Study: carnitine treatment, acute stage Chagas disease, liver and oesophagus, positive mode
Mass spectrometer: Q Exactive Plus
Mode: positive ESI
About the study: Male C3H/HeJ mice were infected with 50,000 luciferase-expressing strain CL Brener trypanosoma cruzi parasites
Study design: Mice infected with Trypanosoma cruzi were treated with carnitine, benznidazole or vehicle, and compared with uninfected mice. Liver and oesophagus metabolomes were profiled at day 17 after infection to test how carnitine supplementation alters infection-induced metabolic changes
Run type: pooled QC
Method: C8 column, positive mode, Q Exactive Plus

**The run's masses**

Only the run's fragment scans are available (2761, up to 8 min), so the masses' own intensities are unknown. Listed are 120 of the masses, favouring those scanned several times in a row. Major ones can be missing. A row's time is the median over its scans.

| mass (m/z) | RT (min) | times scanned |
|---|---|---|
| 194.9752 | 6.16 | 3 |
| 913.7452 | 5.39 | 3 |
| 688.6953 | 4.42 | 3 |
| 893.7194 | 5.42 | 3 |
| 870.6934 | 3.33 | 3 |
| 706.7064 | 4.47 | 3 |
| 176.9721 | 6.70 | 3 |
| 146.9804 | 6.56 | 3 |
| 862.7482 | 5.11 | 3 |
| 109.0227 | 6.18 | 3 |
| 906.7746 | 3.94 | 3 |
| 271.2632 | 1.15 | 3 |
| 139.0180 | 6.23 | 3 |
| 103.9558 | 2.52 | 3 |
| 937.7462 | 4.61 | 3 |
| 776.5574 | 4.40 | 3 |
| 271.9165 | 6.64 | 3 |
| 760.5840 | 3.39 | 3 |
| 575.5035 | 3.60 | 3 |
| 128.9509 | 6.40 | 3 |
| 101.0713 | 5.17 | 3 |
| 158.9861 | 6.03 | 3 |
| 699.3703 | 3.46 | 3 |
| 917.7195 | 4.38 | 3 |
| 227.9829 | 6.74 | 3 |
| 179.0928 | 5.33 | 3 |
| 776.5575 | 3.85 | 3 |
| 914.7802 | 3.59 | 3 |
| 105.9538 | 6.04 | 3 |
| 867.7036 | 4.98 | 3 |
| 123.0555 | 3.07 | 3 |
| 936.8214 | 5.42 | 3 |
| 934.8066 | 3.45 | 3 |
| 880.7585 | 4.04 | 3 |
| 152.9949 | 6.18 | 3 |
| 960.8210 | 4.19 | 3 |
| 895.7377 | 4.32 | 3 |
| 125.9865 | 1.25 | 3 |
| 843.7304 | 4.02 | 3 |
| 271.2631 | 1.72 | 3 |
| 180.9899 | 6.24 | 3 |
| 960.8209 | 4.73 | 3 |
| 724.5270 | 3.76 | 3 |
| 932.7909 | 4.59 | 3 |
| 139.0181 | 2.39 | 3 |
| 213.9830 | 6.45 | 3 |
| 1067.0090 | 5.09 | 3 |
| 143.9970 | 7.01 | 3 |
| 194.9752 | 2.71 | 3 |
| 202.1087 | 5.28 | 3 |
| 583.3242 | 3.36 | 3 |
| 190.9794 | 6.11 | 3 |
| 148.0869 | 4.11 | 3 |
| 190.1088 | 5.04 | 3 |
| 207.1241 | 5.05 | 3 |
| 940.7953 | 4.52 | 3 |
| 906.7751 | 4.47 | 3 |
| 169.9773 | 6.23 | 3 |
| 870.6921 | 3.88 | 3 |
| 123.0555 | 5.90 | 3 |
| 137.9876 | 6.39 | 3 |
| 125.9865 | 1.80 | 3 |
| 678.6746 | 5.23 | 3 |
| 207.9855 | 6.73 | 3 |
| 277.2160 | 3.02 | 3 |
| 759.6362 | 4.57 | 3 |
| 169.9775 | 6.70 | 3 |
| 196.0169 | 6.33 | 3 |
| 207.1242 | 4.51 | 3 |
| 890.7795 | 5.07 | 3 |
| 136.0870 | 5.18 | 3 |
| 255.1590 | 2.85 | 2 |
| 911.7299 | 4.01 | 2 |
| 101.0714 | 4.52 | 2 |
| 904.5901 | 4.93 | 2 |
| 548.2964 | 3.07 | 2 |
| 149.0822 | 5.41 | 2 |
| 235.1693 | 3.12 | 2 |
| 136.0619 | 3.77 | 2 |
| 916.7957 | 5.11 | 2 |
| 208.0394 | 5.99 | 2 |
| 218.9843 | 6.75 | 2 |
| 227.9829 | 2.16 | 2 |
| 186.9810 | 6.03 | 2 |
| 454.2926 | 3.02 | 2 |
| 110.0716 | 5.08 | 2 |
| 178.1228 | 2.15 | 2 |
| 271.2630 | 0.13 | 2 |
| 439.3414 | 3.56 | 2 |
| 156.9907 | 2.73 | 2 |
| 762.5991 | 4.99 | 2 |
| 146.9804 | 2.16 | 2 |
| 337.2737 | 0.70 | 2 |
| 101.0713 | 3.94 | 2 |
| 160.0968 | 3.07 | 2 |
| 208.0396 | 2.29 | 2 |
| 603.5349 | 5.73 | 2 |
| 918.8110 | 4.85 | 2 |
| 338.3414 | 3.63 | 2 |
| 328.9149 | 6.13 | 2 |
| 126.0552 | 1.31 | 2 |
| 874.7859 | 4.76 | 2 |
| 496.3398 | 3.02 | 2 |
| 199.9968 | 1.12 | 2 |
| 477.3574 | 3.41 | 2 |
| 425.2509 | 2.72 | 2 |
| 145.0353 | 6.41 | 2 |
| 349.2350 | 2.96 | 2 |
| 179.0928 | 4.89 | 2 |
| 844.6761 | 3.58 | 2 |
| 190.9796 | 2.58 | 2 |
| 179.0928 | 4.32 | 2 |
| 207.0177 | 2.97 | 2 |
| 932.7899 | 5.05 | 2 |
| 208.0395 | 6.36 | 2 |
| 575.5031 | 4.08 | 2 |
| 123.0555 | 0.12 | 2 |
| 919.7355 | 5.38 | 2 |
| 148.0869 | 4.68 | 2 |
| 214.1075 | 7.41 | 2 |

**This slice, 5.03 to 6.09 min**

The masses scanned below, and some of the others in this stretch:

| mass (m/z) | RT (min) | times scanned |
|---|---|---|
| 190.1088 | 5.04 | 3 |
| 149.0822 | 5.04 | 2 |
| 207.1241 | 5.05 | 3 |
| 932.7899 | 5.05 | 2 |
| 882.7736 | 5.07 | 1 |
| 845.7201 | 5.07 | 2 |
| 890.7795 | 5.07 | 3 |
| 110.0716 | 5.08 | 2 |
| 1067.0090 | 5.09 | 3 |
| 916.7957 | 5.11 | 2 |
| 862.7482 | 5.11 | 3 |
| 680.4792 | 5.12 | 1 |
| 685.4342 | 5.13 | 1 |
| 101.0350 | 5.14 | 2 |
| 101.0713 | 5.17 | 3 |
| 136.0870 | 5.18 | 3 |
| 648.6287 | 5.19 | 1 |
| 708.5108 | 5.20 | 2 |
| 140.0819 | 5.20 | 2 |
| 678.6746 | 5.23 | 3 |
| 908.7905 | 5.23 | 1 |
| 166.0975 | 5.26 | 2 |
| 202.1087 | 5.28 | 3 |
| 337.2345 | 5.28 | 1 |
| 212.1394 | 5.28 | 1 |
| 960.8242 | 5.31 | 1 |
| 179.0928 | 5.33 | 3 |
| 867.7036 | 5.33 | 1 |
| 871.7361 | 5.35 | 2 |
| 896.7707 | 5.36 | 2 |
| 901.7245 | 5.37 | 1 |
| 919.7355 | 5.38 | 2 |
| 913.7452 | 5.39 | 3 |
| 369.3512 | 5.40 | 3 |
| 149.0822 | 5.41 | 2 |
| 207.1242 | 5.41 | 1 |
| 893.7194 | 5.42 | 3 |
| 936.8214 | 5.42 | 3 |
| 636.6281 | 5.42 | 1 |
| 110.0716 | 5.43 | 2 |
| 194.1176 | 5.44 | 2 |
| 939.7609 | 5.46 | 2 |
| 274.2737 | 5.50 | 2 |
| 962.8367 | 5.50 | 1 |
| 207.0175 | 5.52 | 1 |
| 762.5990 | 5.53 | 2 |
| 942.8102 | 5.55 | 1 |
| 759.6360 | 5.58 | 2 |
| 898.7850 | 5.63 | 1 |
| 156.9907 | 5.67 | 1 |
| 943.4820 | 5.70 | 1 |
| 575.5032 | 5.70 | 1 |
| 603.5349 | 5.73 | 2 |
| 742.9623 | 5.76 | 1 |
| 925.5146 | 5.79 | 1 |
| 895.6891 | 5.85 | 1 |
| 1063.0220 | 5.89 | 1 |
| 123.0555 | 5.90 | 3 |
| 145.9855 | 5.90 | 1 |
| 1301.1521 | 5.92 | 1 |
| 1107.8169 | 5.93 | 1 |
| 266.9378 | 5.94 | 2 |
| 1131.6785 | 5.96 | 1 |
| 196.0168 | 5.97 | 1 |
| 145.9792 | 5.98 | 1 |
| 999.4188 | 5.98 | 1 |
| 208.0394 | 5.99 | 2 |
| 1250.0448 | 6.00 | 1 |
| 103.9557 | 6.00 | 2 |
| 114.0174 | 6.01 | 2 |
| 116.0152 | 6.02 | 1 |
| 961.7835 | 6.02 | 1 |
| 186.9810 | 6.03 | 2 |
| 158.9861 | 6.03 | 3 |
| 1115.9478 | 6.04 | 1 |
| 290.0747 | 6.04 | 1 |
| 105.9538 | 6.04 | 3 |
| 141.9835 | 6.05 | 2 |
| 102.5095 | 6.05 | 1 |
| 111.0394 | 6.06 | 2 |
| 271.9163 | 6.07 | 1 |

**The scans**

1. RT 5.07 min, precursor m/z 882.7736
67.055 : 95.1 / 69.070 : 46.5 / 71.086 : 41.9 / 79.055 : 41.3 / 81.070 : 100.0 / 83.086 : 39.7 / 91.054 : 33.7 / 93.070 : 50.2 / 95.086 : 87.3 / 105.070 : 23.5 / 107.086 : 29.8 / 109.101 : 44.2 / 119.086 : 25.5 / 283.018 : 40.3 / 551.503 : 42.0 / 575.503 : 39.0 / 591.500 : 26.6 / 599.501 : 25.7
Fragments with one fitting formula: 119.086 C9H11+, 109.101 C8H13+, 107.086 C8H11+, 105.070 C8H9+, 95.086 C7H11+, 93.070 C7H9+, 91.054 C7H7+, 83.086 C6H11+, 81.070 C6H9+, 79.055 C6H7+, 71.086 C5H11+, 69.070 C5H9+, 67.055 C5H7+. Possible markers: 91.054 (benzyl or tropylium). No confident formula. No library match.

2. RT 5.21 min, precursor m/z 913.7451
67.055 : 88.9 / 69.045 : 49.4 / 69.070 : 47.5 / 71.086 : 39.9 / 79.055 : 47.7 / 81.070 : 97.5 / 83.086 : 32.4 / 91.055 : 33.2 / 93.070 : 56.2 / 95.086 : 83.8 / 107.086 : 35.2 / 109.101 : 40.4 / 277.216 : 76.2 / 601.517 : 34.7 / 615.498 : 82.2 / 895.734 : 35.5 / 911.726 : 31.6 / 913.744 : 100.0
Fragments with one fitting formula: 109.101 C8H13+, 107.086 C8H11+, 95.086 C7H11+, 93.070 C7H9+, 91.055 C7H7+, 83.086 C6H11+, 81.070 C6H9+, 79.055 C6H7+, 71.086 C5H11+, 69.070 C5H9+, 69.045 C3H5N2+, 67.055 C5H7+. Possible markers: 91.055 (benzyl or tropylium). No confident formula. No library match.

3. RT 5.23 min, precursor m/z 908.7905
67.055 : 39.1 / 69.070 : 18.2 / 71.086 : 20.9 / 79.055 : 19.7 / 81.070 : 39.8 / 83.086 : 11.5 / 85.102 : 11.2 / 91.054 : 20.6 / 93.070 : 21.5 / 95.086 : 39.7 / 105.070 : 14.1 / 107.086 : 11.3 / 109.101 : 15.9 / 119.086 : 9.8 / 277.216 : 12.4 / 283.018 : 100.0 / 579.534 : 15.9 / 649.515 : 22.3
Fragments with one fitting formula: 119.086 C9H11+, 109.101 C8H13+, 107.086 C8H11+, 105.070 C8H9+, 95.086 C7H11+, 93.070 C7H9+, 91.054 C7H7+, 85.102 C6H13+, 83.086 C6H11+, 81.070 C6H9+, 79.055 C6H7+, 71.086 C5H11+, 69.070 C5H9+, 67.055 C5H7+. Possible markers: 91.054 (benzyl or tropylium). No confident formula. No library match.

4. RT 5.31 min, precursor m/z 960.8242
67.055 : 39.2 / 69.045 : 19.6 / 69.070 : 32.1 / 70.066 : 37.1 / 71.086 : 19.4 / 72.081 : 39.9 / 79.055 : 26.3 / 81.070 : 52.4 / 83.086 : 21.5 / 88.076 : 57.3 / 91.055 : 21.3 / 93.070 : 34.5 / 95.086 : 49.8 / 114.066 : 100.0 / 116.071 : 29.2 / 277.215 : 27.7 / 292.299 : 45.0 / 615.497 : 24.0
Fragments with one fitting formula: 116.071 C5H10NO2+, 114.066 C4H8N3O+, 95.086 C7H11+, 93.070 C7H9+, 91.055 C7H7+, 88.076 C4H10NO+, 83.086 C6H11+, 81.070 C6H9+, 79.055 C6H7+, 72.081 C4H10N+, 71.086 C5H11+, 70.066 C4H8N+, 69.070 C5H9+, 69.045 C3H5N2+, 67.055 C5H7+. Possible markers: 91.055 (benzyl or tropylium), 70.066 (proline immonium). No confident formula. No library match.

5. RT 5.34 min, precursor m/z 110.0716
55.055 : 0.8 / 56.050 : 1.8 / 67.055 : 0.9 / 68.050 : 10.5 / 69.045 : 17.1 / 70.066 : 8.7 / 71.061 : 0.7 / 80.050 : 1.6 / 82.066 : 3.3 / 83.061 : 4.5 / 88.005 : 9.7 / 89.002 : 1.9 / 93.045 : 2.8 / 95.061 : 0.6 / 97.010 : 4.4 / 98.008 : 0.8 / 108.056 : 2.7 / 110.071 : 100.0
The ion is C5H8N3+.
Peaks:
  55.055 = C4H7+ loss of CHN3
  56.050 = C3H6N+ loss of C2H2N2
  68.050 = C4H6N+ loss of CH2N2
  69.045 = C3H5N2+ loss of C2H3N
  70.066 = C4H8N+ loss of CN2
  71.061 = C3H7N2+ loss of C2HN
  83.061 = C4H7N2+ loss of HCN
  93.045 = C5H5N2+ loss of NH3

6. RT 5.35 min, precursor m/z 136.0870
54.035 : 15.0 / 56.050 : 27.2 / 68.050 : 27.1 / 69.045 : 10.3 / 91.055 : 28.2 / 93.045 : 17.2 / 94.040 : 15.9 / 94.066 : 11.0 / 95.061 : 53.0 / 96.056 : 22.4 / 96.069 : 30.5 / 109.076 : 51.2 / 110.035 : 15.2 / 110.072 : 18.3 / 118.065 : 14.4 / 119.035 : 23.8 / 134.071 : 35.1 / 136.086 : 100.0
The ion is C7H10N3+.
Peaks:
  54.035 = C3H4N+ loss of C4H6N2
  56.050 = C3H6N+ loss of C4H4N2
  68.050 = C4H6N+ loss of C3H4N2
  69.045 = C3H5N2+ loss of C4H5N
  93.045 = C5H5N2+ loss of C2H5N
  94.040 = C4H4N3+ loss of C3H6
  94.066 = C6H8N+ loss of CH2N2
  95.061 = C5H7N2+ loss of C2H3N
  96.056 = C4H6N3+ loss of C3H4
  109.076 = C6H9N2+ loss of HCN
  110.072 = C5H8N3+ loss of C2H2
  136.086 = C7H10N3+ precursor

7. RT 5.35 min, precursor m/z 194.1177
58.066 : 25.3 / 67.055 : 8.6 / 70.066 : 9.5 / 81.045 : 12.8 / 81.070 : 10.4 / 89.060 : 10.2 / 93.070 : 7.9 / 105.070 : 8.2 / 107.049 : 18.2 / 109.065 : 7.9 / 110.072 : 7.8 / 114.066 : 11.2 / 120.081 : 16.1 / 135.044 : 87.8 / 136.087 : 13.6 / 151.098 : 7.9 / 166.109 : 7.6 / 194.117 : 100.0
The ion is C11H16NO2+.
Peaks:
  58.066 = C3H8N+
  67.055 = C5H7+
  70.066 = C4H8N+
  81.070 = C6H9+
  93.070 = C7H9+
  105.070 = C8H9+ loss of C3H7NO2
  107.049 = C7H7O+ loss of C4H9NO
  109.065 = C7H9O+ loss of C4H7NO
  120.081 = C8H10N+ loss of C3H6O2
  135.044 = C8H7O2+ loss of C3H9N
  194.117 = C11H16NO2+ precursor

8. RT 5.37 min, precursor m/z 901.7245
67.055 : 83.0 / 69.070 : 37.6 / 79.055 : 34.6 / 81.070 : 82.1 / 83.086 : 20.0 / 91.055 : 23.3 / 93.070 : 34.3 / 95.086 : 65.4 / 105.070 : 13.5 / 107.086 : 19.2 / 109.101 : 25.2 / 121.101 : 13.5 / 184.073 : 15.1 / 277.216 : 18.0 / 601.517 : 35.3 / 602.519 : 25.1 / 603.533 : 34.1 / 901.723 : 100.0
Ion formula probably C57H98NaO6+.
Peaks:
  67.055 = C5H7+
  69.070 = C5H9+
  79.055 = C6H7+
  81.070 = C6H9+
  83.086 = C6H11+
  91.055 = C7H7+
  93.070 = C7H9+
  95.086 = C7H11+
  105.070 = C8H9+
  107.086 = C8H11+
  109.101 = C8H13+
  121.101 = C9H13+
  601.517 = C37H70NaO4+
  603.533 = C37H72NaO4+
  901.723 = C57H98NaO6+ precursor

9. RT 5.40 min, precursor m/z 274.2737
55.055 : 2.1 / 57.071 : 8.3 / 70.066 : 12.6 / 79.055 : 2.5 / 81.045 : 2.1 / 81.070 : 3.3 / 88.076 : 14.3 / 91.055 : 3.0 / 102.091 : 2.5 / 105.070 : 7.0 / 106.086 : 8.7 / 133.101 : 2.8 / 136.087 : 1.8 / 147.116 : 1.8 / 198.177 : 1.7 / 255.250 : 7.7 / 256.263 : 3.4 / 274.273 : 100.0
The ion is C16H36NO2+. Likely class: Fatty Acyls.
Peaks:
  55.055 = C4H7+
  57.071 = C4H9+
  79.055 = C6H7+
  81.070 = C6H9+
  256.263 = C16H34NO+ loss of H2O
  274.273 = C16H36NO2+ precursor

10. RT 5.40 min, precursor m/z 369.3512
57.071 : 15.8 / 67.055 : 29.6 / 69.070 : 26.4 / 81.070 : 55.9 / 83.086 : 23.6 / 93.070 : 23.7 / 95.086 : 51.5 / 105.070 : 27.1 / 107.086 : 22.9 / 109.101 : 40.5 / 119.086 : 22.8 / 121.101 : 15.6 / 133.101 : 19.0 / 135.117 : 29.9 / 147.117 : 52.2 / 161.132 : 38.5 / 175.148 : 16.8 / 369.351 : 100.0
The ion is C27H45+.
Ranked candidates:
  Cholestan-3-One, CC(C)CCCC(C)C1CCC2C3CCC4CC(=O)CCC4(C)C3CCC12C as [M+H-H2O]+, p=0.18
  5-beta-cholestan-3-beta,6-beta-diol, CC(C)CCCC(C)C1CCC2C3CC(O)C4CC(O)CCC4(C)C3CCC12C as [M+H-2H2O]+, p=0.07
  5beta-cholestane-3alpha,7alpha-diol, CC(C)CCCC(C)C1CCC2C3C(O)CC4CC(O)CCC4(C)C3CCC12C as [M+H-2H2O]+, p=0.06
  5alpha-Hydroxycholesterol, CC(C)CCCC(C)C1CCC2C3CCC4(O)CC(O)CCC4(C)C3CCC12C as [M+H-2H2O]+, p=0.06
  CC(C)CCCC(C)C1CCC2C3CCC4CC(O)CC(O)C4(C)C3CCC12C as [M+H-2H2O]+, p=0.05
  none of these, p=0.58
Peaks:
  57.071 = C4H9+
  67.055 = C5H7+
  69.070 = C5H9+
  81.070 = C6H9+
  83.086 = C6H11+
  93.070 = C7H9+
  95.086 = C7H11+
  105.070 = C8H9+
  107.086 = C8H11+
  109.101 = C8H13+
  119.086 = C9H11+
  121.101 = C9H13+
  133.101 = C10H13+
  135.117 = C10H15+
  147.117 = C11H15+
  161.132 = C12H17+
  175.148 = C13H19+
  369.351 = C27H45+ precursor

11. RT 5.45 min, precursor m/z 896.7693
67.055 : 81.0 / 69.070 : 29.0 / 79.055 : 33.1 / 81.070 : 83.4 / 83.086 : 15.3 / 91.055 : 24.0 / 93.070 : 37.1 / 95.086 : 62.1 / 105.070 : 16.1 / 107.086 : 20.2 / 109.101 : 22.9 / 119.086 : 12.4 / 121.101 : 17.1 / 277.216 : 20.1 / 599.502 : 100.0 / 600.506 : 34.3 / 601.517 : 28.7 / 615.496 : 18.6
[M+NH4]+ of TG 54:6, C57H98O6 (rule-based lipid annotation).
Peaks:
  67.055 = C5H7+
  69.070 = C5H9+
  79.055 = C6H7+
  81.070 = C6H9+
  83.086 = C6H11+
  91.055 = C7H7+
  93.070 = C7H9+
  95.086 = C7H11+
  105.070 = C8H9+
  107.086 = C8H11+
  109.101 = C8H13+
  119.086 = C9H11+
  121.101 = C9H13+

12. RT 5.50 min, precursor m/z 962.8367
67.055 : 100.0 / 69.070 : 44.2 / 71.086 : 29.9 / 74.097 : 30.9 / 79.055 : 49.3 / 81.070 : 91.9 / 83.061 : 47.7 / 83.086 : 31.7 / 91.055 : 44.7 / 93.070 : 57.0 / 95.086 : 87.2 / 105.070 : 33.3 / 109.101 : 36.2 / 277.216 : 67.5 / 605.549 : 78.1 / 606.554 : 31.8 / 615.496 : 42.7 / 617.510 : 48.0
Fragments with one fitting formula: 109.101 C8H13+, 105.070 C8H9+, 95.086 C7H11+, 93.070 C7H9+, 91.055 C7H7+, 83.086 C6H11+, 83.061 C4H7N2+, 81.070 C6H9+, 79.055 C6H7+, 74.097 C4H12N+, 71.086 C5H11+, 69.070 C5H9+, 67.055 C5H7+. Possible markers: 91.055 (benzyl or tropylium). No confident formula. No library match.

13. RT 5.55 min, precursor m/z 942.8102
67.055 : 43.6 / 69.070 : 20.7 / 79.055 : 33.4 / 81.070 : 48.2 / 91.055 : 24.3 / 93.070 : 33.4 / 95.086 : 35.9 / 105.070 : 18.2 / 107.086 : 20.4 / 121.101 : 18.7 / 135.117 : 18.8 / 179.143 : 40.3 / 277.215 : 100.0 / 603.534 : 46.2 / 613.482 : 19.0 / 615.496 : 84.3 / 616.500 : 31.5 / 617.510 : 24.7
Ion formula probably C59H108NO7+.
Peaks:
  67.055 = C5H7+
  69.070 = C5H9+
  79.055 = C6H7+
  81.070 = C6H9+
  91.055 = C7H7+
  93.070 = C7H9+
  95.086 = C7H11+
  105.070 = C8H9+
  107.086 = C8H11+
  121.101 = C9H13+
  135.117 = C10H15+
  179.143 = C12H19O+
  613.482 = C39H65O5+

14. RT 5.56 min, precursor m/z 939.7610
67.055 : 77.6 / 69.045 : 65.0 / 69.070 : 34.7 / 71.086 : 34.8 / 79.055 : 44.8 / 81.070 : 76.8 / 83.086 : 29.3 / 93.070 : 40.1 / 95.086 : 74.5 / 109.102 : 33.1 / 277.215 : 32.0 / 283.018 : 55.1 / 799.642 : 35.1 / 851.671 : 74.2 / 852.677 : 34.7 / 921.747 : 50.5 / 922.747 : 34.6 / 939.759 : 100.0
Fragments with one fitting formula: 109.102 C8H13+, 95.086 C7H11+, 93.070 C7H9+, 83.086 C6H11+, 81.070 C6H9+, 79.055 C6H7+, 71.086 C5H11+, 69.070 C5H9+, 69.045 C3H5N2+, 67.055 C5H7+. No confident formula. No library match.

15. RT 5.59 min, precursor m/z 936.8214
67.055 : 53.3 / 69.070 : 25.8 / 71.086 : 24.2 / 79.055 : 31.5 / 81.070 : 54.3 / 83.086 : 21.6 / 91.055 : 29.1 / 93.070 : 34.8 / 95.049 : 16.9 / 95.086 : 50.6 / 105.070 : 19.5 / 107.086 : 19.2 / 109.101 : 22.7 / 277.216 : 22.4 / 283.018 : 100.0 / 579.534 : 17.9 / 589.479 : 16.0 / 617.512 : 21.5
Fragments with one fitting formula: 109.101 C8H13+, 107.086 C8H11+, 105.070 C8H9+, 95.086 C7H11+, 95.049 C6H7O+, 93.070 C7H9+, 91.055 C7H7+, 83.086 C6H11+, 81.070 C6H9+, 79.055 C6H7+, 71.086 C5H11+, 69.070 C5H9+, 67.055 C5H7+. Possible markers: 91.055 (benzyl or tropylium). No confident formula. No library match.

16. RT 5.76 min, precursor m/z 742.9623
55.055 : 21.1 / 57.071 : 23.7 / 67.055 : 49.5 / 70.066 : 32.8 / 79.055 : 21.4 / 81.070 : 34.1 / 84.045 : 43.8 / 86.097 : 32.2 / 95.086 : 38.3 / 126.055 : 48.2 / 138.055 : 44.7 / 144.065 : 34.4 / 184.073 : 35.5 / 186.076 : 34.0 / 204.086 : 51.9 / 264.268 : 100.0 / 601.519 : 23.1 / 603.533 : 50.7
Fragments with one fitting formula: 138.055 C7H8NO2+, 126.055 C6H8NO2+, 95.086 C7H11+, 86.097 C5H12N+, 84.045 C4H6NO+, 81.070 C6H9+, 79.055 C6H7+, 70.066 C4H8N+, 67.055 C5H7+, 57.071 C4H9+. Possible markers: 84.045 (glutamate or glutamine fragment), 70.066 (proline immonium). No confident formula. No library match.

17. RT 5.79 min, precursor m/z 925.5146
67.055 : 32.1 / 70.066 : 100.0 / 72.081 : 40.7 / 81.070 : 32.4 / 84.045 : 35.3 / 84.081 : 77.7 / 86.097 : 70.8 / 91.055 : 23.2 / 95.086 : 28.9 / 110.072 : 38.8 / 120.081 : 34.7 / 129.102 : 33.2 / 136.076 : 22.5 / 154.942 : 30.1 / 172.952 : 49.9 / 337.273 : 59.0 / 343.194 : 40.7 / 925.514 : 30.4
Fragments with one fitting formula: 136.076 C8H10NO+, 129.102 C6H13N2O+, 120.081 C8H10N+, 110.072 C5H8N3+, 95.086 C7H11+, 91.055 C7H7+, 86.097 C5H12N+, 84.081 C5H10N+, 84.045 C4H6NO+, 81.070 C6H9+, 72.081 C4H10N+, 70.066 C4H8N+, 67.055 C5H7+. Possible markers: 136.076 (tyrosine immonium), 120.081 (phenylalanine immonium), 110.072 (histidine immonium). No confident formula. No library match.

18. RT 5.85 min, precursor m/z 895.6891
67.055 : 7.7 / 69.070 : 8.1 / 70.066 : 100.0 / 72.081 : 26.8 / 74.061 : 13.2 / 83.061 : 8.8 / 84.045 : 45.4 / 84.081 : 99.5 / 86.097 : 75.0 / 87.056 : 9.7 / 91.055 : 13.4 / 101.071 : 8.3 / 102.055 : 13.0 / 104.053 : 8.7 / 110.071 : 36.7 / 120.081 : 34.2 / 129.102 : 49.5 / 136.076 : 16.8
Fragments with one fitting formula: 136.076 C8H10NO+, 129.102 C6H13N2O+, 120.081 C8H10N+, 110.071 C5H8N3+, 102.055 C4H8NO2+, 101.071 C4H9N2O+, 91.055 C7H7+, 87.056 C3H7N2O+, 86.097 C5H12N+, 84.081 C5H10N+, 84.045 C4H6NO+, 83.061 C4H7N2+, 74.061 C3H8NO+, 72.081 C4H10N+, 70.066 C4H8N+, 69.070 C5H9+, 67.055 C5H7+. Possible markers: 136.076 (tyrosine immonium), 120.081 (phenylalanine immonium), 110.071 (histidine immonium). No confident formula. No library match.

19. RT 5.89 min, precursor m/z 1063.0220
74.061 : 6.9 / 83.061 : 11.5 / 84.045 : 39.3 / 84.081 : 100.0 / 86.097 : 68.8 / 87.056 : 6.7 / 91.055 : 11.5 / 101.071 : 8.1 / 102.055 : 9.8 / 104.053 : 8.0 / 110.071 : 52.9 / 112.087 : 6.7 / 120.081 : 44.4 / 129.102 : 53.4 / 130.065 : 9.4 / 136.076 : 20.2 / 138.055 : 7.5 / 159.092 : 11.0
Fragments with one fitting formula: 138.055 C7H8NO2+, 136.076 C8H10NO+, 130.065 C9H8N+, 129.102 C6H13N2O+, 120.081 C8H10N+, 112.087 C5H10N3+, 110.071 C5H8N3+, 102.055 C4H8NO2+, 101.071 C4H9N2O+, 91.055 C7H7+, 87.056 C3H7N2O+, 86.097 C5H12N+, 84.081 C5H10N+, 84.045 C4H6NO+, 83.061 C4H7N2+, 74.061 C3H8NO+. Possible markers: 136.076 (tyrosine immonium), 120.081 (phenylalanine immonium), 110.071 (histidine immonium). No confident formula. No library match.

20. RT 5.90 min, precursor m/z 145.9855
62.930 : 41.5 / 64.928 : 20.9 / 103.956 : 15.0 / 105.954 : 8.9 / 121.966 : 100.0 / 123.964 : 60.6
Likely inorganic or metal-containing ion.

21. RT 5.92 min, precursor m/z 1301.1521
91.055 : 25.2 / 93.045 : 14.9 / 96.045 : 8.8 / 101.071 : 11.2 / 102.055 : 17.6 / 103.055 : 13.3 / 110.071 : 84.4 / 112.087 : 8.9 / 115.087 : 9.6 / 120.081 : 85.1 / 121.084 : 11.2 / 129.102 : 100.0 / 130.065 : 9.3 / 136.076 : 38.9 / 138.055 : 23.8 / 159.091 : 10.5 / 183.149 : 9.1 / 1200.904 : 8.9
Fragments with one fitting formula: 138.055 C7H8NO2+, 136.076 C8H10NO+, 130.065 C9H8N+, 129.102 C6H13N2O+, 120.081 C8H10N+, 115.087 C5H11N2O+, 112.087 C5H10N3+, 110.071 C5H8N3+, 103.055 C8H7+, 102.055 C4H8NO2+, 101.071 C4H9N2O+, 96.045 C5H6NO+, 93.045 C5H5N2+, 91.055 C7H7+. Possible markers: 136.076 (tyrosine immonium), 120.081 (phenylalanine immonium), 110.071 (histidine immonium). No confident formula. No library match.

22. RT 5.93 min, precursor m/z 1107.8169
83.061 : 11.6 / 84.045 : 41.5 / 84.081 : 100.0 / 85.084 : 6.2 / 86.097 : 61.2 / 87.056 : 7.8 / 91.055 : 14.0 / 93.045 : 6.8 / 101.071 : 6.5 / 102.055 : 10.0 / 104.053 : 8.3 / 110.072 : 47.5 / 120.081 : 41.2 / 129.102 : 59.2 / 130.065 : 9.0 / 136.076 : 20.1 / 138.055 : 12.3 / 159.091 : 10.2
Fragments with one fitting formula: 138.055 C7H8NO2+, 136.076 C8H10NO+, 130.065 C9H8N+, 129.102 C6H13N2O+, 120.081 C8H10N+, 110.072 C5H8N3+, 102.055 C4H8NO2+, 101.071 C4H9N2O+, 93.045 C5H5N2+, 91.055 C7H7+, 87.056 C3H7N2O+, 86.097 C5H12N+, 84.081 C5H10N+, 84.045 C4H6NO+, 83.061 C4H7N2+. Possible markers: 136.076 (tyrosine immonium), 120.081 (phenylalanine immonium), 110.072 (histidine immonium). No confident formula. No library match.

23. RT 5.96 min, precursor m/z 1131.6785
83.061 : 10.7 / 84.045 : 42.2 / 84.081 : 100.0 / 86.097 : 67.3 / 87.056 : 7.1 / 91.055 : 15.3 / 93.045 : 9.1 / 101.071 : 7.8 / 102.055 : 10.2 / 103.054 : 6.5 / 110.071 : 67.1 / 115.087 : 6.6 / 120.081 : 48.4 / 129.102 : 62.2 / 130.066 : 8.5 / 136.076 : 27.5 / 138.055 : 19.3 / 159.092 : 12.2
Fragments with one fitting formula: 159.092 C10H11N2+, 138.055 C7H8NO2+, 136.076 C8H10NO+, 130.066 C9H8N+, 129.102 C6H13N2O+, 120.081 C8H10N+, 115.087 C5H11N2O+, 110.071 C5H8N3+, 103.054 C8H7+, 102.055 C4H8NO2+, 101.071 C4H9N2O+, 93.045 C5H5N2+, 91.055 C7H7+, 87.056 C3H7N2O+, 86.097 C5H12N+, 84.081 C5H10N+, 84.045 C4H6NO+, 83.061 C4H7N2+. Possible markers: 136.076 (tyrosine immonium), 120.081 (phenylalanine immonium), 110.071 (histidine immonium). No confident formula. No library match.

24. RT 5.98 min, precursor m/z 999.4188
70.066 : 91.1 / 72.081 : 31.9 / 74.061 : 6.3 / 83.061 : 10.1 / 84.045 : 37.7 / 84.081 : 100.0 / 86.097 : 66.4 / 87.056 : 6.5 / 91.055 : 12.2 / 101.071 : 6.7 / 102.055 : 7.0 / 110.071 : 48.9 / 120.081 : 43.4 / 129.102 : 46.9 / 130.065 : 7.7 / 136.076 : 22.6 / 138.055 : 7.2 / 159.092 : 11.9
Fragments with one fitting formula: 136.076 C8H10NO+, 130.065 C9H8N+, 129.102 C6H13N2O+, 120.081 C8H10N+, 110.071 C5H8N3+, 102.055 C4H8NO2+, 101.071 C4H9N2O+, 91.055 C7H7+, 87.056 C3H7N2O+, 86.097 C5H12N+, 84.081 C5H10N+, 84.045 C4H6NO+, 83.061 C4H7N2+, 74.061 C3H8NO+, 72.081 C4H10N+, 70.066 C4H8N+. Possible markers: 136.076 (tyrosine immonium), 120.081 (phenylalanine immonium), 110.071 (histidine immonium). No confident formula. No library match.

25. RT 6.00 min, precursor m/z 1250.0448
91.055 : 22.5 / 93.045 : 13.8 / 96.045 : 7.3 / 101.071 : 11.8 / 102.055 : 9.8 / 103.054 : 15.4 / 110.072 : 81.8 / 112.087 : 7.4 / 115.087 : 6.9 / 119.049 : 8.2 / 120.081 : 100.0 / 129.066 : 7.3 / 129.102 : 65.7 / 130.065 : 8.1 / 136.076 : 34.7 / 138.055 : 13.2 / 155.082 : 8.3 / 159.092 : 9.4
Fragments with one fitting formula: 155.082 C7H11N2O2+, 138.055 C7H8NO2+, 136.076 C8H10NO+, 130.065 C9H8N+, 129.102 C6H13N2O+, 129.066 C5H9N2O2+, 120.081 C8H10N+, 115.087 C5H11N2O+, 112.087 C5H10N3+, 110.072 C5H8N3+, 103.054 C8H7+, 102.055 C4H8NO2+, 101.071 C4H9N2O+, 96.045 C5H6NO+, 93.045 C5H5N2+, 91.055 C7H7+. Possible markers: 136.076 (tyrosine immonium), 120.081 (phenylalanine immonium), 110.072 (histidine immonium). No confident formula. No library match.

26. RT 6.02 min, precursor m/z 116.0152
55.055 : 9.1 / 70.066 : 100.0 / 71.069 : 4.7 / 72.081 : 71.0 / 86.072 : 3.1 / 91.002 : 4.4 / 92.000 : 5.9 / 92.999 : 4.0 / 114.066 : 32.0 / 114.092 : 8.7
No confident formula. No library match.

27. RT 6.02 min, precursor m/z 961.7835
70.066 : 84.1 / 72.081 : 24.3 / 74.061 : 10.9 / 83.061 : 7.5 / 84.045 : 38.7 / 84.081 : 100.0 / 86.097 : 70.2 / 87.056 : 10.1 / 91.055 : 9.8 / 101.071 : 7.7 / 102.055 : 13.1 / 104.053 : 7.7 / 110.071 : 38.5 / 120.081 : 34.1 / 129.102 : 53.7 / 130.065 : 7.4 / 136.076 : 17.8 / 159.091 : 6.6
Fragments with one fitting formula: 136.076 C8H10NO+, 130.065 C9H8N+, 129.102 C6H13N2O+, 120.081 C8H10N+, 110.071 C5H8N3+, 102.055 C4H8NO2+, 101.071 C4H9N2O+, 91.055 C7H7+, 87.056 C3H7N2O+, 86.097 C5H12N+, 84.081 C5H10N+, 84.045 C4H6NO+, 83.061 C4H7N2+, 74.061 C3H8NO+, 72.081 C4H10N+, 70.066 C4H8N+. Possible markers: 136.076 (tyrosine immonium), 120.081 (phenylalanine immonium), 110.071 (histidine immonium). No confident formula. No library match.

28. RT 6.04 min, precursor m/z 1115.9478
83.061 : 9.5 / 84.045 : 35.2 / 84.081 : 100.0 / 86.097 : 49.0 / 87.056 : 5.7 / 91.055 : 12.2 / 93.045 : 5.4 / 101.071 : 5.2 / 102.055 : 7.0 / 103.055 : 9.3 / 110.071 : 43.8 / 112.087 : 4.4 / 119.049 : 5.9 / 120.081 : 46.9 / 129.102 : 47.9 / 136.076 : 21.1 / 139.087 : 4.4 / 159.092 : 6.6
Fragments with one fitting formula: 136.076 C8H10NO+, 129.102 C6H13N2O+, 120.081 C8H10N+, 110.071 C5H8N3+, 103.055 C8H7+, 102.055 C4H8NO2+, 101.071 C4H9N2O+, 93.045 C5H5N2+, 91.055 C7H7+, 87.056 C3H7N2O+, 86.097 C5H12N+, 84.081 C5H10N+, 84.045 C4H6NO+, 83.061 C4H7N2+. Possible markers: 136.076 (tyrosine immonium), 120.081 (phenylalanine immonium), 110.071 (histidine immonium). No confident formula. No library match.

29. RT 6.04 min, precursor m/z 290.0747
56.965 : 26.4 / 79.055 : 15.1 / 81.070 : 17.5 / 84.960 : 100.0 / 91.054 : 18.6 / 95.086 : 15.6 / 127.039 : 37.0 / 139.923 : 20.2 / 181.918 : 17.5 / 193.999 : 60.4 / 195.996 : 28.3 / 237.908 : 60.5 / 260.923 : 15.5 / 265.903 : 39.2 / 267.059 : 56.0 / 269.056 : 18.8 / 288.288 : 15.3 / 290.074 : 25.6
Fragments with one fitting formula: 127.039 C6H7O3+, 81.070 C6H9+, 79.055 C6H7+. No confident formula. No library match.

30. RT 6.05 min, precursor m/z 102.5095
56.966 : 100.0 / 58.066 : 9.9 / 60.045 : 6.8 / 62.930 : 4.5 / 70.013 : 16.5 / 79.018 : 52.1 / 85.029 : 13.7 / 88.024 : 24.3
No confident formula. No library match.

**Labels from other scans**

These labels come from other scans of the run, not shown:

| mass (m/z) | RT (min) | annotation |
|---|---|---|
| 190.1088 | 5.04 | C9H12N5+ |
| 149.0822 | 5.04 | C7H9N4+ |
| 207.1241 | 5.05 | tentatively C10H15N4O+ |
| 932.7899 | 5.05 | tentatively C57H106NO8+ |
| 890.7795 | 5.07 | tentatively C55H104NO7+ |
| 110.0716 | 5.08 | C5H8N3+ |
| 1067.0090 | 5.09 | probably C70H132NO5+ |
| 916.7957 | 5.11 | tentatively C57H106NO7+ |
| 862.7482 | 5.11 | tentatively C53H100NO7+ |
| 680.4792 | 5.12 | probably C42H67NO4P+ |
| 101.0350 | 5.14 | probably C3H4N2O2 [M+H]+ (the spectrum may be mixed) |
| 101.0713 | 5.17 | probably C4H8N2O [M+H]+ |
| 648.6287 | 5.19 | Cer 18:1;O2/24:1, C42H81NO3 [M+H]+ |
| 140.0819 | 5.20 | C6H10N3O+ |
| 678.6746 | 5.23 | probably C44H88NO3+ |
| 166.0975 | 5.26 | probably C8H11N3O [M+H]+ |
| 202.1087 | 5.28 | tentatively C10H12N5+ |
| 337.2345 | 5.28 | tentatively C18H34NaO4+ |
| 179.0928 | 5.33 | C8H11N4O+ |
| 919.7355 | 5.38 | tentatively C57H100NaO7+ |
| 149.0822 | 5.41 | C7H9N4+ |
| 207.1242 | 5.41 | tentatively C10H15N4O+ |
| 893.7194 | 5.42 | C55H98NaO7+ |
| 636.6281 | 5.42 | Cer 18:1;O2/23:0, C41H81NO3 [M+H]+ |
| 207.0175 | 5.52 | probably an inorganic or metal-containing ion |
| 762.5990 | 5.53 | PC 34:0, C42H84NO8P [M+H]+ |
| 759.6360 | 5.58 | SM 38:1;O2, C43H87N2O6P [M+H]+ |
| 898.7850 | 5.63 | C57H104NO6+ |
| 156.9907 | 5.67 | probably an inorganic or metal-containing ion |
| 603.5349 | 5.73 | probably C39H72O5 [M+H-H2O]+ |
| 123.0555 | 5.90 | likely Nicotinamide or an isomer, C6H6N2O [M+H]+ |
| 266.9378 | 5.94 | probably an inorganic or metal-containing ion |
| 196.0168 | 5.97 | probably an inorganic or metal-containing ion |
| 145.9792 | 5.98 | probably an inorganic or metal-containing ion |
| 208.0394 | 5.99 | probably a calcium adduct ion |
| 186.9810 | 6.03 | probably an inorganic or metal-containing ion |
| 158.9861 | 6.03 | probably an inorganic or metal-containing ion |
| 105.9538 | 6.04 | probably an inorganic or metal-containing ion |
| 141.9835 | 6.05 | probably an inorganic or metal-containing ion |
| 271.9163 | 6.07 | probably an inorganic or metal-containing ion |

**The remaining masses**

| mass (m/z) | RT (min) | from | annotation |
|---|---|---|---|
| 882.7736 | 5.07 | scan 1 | unknown |
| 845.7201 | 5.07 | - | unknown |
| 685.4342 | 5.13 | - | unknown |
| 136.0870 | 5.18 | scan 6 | C7H10N3+ |
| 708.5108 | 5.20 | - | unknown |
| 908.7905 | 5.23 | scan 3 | unknown |
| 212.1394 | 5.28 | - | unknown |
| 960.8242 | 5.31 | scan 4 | unknown |
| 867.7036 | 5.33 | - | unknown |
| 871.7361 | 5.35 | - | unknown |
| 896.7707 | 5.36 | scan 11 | TG 54:6, C57H98O6 [M+NH4]+ |
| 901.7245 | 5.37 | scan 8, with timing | probably [M+Na]+ of the molecule that gives 896.7707 (TG 54:6) |
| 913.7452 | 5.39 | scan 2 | unknown |
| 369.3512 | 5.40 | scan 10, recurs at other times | C27H45+ (perhaps background, or a peak's tail) |
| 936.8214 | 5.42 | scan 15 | unknown |
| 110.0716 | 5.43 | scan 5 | C5H8N3+ |
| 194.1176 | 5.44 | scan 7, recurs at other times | C11H16NO2+ (perhaps background, or a peak's tail) |
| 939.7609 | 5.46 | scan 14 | unknown |
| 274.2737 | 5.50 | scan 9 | C16H36NO2+ |
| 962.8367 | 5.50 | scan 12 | unknown |
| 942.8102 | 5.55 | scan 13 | tentatively C59H108NO7+ |
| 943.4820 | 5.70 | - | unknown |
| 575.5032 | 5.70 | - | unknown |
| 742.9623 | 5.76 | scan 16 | unknown |
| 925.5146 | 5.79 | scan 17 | unknown |
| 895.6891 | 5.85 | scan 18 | unknown |
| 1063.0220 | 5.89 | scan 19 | unknown |
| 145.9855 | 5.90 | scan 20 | probably an inorganic or metal-containing ion |
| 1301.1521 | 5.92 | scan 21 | unknown |
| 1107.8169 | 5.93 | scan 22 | unknown |
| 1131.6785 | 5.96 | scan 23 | unknown |
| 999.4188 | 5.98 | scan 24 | unknown |
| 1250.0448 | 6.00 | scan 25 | unknown |
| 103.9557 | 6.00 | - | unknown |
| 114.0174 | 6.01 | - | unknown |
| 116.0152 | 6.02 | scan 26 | unknown |
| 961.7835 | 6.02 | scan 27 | unknown |
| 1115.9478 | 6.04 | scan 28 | unknown |
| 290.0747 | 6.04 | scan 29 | unknown |
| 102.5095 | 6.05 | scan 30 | unknown |
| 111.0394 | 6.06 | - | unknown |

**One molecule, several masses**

- At 5.36 min, 2 masses probably come from one molecule, TG 54:6 (C57H98O6): 896.7707 [M+NH4]+ and 901.7245 [M+Na]+.